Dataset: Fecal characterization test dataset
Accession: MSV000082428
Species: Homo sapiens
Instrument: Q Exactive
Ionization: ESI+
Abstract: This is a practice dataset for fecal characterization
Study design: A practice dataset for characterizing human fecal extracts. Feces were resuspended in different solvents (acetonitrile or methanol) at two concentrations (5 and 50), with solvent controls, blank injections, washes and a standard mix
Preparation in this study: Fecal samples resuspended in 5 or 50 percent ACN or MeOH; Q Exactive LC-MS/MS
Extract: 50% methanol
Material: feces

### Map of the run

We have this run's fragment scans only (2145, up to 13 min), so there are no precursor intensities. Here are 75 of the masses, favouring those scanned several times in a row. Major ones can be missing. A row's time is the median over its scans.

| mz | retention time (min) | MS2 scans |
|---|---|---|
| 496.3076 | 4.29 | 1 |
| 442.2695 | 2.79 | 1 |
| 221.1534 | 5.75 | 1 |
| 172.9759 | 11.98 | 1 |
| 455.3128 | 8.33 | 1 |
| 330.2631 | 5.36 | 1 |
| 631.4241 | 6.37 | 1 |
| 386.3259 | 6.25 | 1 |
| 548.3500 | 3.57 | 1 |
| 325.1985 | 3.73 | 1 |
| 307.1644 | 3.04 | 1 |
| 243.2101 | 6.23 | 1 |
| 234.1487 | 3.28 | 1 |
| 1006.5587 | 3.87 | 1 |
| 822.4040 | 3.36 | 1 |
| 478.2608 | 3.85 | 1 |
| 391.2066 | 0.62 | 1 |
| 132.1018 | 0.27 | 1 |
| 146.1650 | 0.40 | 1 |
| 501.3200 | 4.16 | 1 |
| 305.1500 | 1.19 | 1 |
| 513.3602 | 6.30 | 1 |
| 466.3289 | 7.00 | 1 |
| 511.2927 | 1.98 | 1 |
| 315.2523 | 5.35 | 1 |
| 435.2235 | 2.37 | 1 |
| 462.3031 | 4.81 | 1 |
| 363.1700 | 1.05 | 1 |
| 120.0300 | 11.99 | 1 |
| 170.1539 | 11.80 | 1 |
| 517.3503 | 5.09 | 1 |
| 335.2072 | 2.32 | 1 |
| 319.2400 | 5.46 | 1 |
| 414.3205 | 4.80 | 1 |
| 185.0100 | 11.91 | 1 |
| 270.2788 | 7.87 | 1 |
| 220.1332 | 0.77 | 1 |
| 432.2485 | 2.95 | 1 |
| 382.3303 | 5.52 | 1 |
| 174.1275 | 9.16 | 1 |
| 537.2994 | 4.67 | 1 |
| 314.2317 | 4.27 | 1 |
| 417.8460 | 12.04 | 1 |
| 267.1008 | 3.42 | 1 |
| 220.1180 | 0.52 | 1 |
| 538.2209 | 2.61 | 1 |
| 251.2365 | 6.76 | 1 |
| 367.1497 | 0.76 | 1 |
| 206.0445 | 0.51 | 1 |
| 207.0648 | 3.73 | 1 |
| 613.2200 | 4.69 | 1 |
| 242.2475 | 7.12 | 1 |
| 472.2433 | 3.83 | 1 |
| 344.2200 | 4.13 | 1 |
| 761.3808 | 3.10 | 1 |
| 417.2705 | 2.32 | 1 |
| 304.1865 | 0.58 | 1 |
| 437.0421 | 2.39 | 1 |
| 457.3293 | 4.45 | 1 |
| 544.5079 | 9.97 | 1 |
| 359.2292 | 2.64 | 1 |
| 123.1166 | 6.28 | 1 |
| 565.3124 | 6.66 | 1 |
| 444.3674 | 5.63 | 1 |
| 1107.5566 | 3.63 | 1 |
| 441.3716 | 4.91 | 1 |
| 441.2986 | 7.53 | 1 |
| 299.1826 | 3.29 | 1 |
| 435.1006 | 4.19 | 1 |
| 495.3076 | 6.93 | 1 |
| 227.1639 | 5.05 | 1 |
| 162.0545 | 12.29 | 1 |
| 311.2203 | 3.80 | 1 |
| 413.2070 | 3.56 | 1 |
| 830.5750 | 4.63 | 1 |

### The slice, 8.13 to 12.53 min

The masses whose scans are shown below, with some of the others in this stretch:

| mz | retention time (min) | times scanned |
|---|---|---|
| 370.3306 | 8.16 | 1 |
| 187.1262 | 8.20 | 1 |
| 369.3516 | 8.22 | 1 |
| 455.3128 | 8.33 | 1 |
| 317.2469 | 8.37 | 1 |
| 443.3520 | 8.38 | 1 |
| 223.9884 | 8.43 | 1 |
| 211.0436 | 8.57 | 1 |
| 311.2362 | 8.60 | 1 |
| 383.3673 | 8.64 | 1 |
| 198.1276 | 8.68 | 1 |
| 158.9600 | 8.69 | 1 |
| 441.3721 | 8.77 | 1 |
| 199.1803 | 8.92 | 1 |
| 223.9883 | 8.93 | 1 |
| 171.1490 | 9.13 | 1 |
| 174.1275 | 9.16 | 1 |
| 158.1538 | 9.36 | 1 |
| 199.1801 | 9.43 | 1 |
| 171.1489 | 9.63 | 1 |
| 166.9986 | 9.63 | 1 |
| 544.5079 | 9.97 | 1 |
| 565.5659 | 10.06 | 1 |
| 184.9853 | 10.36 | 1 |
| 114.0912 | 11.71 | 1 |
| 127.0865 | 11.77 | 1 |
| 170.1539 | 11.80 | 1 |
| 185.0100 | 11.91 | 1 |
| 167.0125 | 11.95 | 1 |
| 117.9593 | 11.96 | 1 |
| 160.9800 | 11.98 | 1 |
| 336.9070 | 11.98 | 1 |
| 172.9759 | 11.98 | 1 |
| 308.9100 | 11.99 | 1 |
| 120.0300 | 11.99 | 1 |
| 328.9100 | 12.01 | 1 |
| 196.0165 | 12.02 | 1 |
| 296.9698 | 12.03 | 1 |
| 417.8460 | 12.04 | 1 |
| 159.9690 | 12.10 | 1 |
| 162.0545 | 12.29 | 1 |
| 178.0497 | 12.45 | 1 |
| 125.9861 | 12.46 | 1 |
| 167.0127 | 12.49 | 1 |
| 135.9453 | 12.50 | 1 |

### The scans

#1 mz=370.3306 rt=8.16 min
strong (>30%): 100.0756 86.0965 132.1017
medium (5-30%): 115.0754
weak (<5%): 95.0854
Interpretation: C22H44NO3+; most likely C22H43NO3 as [M+H]+. No structure assigned. Class: Carboxylic acids and derivatives.
Peak assignments:
  86.0965 C5H12N+
  95.0854 C7H11+
  100.0756 C5H10NO+
  115.0754 C6H11O2+
  132.1017 C6H14NO2+
Ranked candidates for C22H43NO3 [M+H]+:
  Leu-C16:0, CCCCCCCCCCCCCCCC(=O)NC(CC(C)C)C(=O)O: 0.15
  none of these: 0.85

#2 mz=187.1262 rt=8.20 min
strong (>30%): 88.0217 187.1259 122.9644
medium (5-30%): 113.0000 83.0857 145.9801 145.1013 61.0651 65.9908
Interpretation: Tentative composition C9H19N2S+. The call may need more than this one scan.
Peak assignments:
  83.0857 C6H11+
  88.0217 C3H6NS+
  187.1259 C9H19N2S+ (precursor)
Ranked candidates for C9H18N2S [M+H]+:
  3-cyclohexyl-1,1-dimethylthiourea, CN(C)C(=S)NC1CCCCC1: 0.38
  none of these: 0.62

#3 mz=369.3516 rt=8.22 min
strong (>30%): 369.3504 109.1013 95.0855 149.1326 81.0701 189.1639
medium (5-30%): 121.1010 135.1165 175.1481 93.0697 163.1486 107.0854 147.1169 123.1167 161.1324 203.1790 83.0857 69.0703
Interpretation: Ion formula C27H45+; adduct and structure open. Class: Steroids and steroid derivatives.
Peak assignments:
  69.0703 C5H9+
  81.0701 C6H9+
  83.0857 C6H11+
  93.0697 C7H9+
  95.0855 C7H11+
  107.0854 C8H11+
  109.1013 C8H13+
  121.1010 C9H13+
  123.1167 C9H15+
  135.1165 C10H15+
  147.1169 C11H15+
  149.1326 C11H17+
  161.1324 C12H17+
  163.1486 C12H19+
  175.1481 C13H19+
  189.1639 C14H21+
  203.1790 C15H23+
  369.3504 C27H45+ (precursor)

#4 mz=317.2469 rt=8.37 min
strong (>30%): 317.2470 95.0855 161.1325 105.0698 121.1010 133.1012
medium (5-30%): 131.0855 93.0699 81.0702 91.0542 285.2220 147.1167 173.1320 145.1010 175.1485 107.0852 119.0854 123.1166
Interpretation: Ion formula C21H33O2+; adduct and structure open.
Peak assignments:
  81.0702 C6H9+
  91.0542 C7H7+
  93.0699 C7H9+
  95.0855 C7H11+
  105.0698 C8H9+
  107.0852 C8H11+
  119.0854 C9H11+
  121.1010 C9H13+
  123.1166 C9H15+
  131.0855 C10H11+
  133.1012 C10H13+
  145.1010 C11H13+
  147.1167 C11H15+
  161.1325 C12H17+
  173.1320 C13H17+
  175.1485 C13H19+
  285.2220 C20H29O+
  317.2470 C21H33O2+ (precursor)

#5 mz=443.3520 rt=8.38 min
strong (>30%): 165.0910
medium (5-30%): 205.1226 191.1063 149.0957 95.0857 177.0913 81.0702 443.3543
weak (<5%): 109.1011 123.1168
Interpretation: Ion formula C29H47O3+; adduct and structure open. Class: Prenol lipids.
Peak assignments:
  81.0702 C6H9+
  95.0857 C7H11+
  109.1011 C8H13+
  123.1168 C9H15+
  149.0957 C10H13O+
  165.0910 C10H13O2+
  177.0913 C11H13O2+
  191.1063 C12H15O2+
  205.1226 C13H17O2+
  443.3543 C29H47O3+ (precursor)
Ranked candidates:
  13'-carboxy-alpha-tocopherol, Cc1c(C)c2c(c(C)c1O)CCC(C)(CCCC(C)CCCC(C)CCCC(C)C(=O)O)O2 as [M+H-H2O]+: 0.09
  CC(C=O)=CCCC(C)CCCC(C)CCCC1(C)CCc2c(C)c(O)c(C)c(C)c2O1 as [M+H]+ (in silico): 0.03
  none of these: 0.88

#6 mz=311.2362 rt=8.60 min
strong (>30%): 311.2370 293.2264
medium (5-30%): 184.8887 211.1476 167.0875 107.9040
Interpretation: Tentative composition C22H31O+.
Peak assignments:
  211.1476 C16H19+
  293.2264 C22H29+
  311.2370 C22H31O+ (precursor)
Ranked candidates:
  CC12CCC(O)CC1CCC1C2CCC23CC=CC(=O)C2CCC13 as [M+H-H2O]+: 0.24
  CC12CCC(O)CC1CCC1C2CCC23C=CC(=O)CC2CCC13 as [M+H-H2O]+: 0.04
  C=C1C=CCCCCCC(CCC)CC(=O)c2ccccc2C1 as [M+H]+: 0.04
  none of these: 0.68

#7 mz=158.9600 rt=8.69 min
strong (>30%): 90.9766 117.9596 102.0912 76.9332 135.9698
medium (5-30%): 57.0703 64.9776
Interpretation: Reads as inorganic or metal-containing ion.

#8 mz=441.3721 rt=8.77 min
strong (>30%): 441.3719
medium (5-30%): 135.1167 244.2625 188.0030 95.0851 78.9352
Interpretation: Ion formula C30H49O2+; adduct and structure open.

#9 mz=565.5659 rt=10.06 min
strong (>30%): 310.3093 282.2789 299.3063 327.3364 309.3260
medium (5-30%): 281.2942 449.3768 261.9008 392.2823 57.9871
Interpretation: [M+H]+ of C36H72N2O2; probably N-[2-(hexadecanoylamino)ethyl]octadecanamide, CCCCCCCCCCCCCCCCCC(=O)NCCNC(=O)CCCCCCCCCCCCCCC or a near isomer. Class: Fatty Acyls.
Peak assignments:
  281.2942 C18H37N2+
  282.2789 C18H36NO+
  299.3063 C18H39N2O+
  309.3260 C20H41N2+
  310.3093 C20H40NO+
  327.3364 C20H43N2O+

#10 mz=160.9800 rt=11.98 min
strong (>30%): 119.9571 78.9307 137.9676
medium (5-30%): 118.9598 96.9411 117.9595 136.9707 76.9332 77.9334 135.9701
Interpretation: Reads as inorganic or metal-containing ion.

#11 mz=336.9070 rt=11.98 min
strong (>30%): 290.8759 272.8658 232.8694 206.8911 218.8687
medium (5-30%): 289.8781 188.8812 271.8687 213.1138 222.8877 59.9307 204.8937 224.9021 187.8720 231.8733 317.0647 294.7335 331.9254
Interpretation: Reads as inorganic or metal-containing ion.

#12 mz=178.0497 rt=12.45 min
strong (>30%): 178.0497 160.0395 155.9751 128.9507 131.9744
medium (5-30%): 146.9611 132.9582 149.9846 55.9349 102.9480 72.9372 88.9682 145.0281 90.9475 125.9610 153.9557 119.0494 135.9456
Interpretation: Tentative composition C9H8NO3+.

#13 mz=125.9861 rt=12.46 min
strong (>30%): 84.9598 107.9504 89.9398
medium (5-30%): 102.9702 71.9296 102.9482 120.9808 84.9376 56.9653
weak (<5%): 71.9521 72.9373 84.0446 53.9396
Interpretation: Reads as inorganic or metal-containing ion.

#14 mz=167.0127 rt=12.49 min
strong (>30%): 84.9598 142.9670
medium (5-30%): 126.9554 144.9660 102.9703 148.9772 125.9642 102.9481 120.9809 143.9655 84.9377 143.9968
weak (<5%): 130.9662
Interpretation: Reads as inorganic or metal-containing ion.

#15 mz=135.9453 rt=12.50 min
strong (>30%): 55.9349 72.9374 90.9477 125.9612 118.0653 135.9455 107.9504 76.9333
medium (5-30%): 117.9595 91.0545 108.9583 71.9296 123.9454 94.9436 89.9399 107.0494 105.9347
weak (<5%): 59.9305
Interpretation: Reads as inorganic or metal-containing ion.

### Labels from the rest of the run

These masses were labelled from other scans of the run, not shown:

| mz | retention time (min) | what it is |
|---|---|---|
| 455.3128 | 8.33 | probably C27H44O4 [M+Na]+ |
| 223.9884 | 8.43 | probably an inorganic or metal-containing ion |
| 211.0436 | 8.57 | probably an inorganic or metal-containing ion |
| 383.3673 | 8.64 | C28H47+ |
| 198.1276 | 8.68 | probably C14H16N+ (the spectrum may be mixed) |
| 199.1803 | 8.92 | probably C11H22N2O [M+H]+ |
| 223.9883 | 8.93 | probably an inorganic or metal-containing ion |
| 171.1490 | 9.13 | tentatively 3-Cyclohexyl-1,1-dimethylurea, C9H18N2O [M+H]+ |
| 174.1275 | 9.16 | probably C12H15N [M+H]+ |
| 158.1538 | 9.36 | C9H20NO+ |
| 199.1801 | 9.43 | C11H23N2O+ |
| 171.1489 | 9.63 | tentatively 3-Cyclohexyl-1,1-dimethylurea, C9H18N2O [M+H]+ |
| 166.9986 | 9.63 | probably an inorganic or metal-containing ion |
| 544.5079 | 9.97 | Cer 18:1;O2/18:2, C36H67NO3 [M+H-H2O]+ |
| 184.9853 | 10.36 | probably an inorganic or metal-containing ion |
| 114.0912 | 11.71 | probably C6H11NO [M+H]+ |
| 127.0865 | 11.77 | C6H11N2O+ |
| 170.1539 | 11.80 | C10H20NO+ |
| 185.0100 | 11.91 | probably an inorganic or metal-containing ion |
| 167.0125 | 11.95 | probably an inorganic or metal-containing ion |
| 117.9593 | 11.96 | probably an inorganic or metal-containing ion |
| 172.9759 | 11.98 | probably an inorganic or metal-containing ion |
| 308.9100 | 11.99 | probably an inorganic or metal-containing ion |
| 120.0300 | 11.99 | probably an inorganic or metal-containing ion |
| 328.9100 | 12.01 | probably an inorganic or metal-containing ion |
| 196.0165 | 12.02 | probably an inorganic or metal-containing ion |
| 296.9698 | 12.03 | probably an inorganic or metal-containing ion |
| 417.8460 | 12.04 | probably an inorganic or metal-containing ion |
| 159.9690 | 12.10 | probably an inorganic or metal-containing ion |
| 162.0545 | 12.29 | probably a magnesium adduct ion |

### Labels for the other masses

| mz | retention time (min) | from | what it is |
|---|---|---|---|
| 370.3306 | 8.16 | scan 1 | probably C22H43NO3 [M+H]+ |
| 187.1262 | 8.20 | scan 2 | tentatively C9H19N2S+ |
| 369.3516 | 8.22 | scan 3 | C27H45+ |
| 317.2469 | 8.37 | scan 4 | C21H33O2+ |
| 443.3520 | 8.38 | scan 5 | C29H47O3+ |
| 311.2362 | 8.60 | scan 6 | tentatively C22H31O+ |
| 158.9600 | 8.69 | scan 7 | probably an inorganic or metal-containing ion |
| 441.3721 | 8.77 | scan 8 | probably C30H49O2+ |
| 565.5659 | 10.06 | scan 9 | likely N-[2-(hexadecanoylamino)ethyl]octadecanamide or an isomer, C36H72N2O2 [M+H]+, usually a lab contaminant |
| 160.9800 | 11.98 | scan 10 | probably an inorganic or metal-containing ion |
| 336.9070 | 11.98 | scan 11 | probably an inorganic or metal-containing ion |
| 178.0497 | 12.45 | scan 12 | tentatively C9H8NO3+ |
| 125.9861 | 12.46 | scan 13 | probably an inorganic or metal-containing ion |
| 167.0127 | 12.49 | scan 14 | probably an inorganic or metal-containing ion |
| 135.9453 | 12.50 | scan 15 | probably an inorganic or metal-containing ion |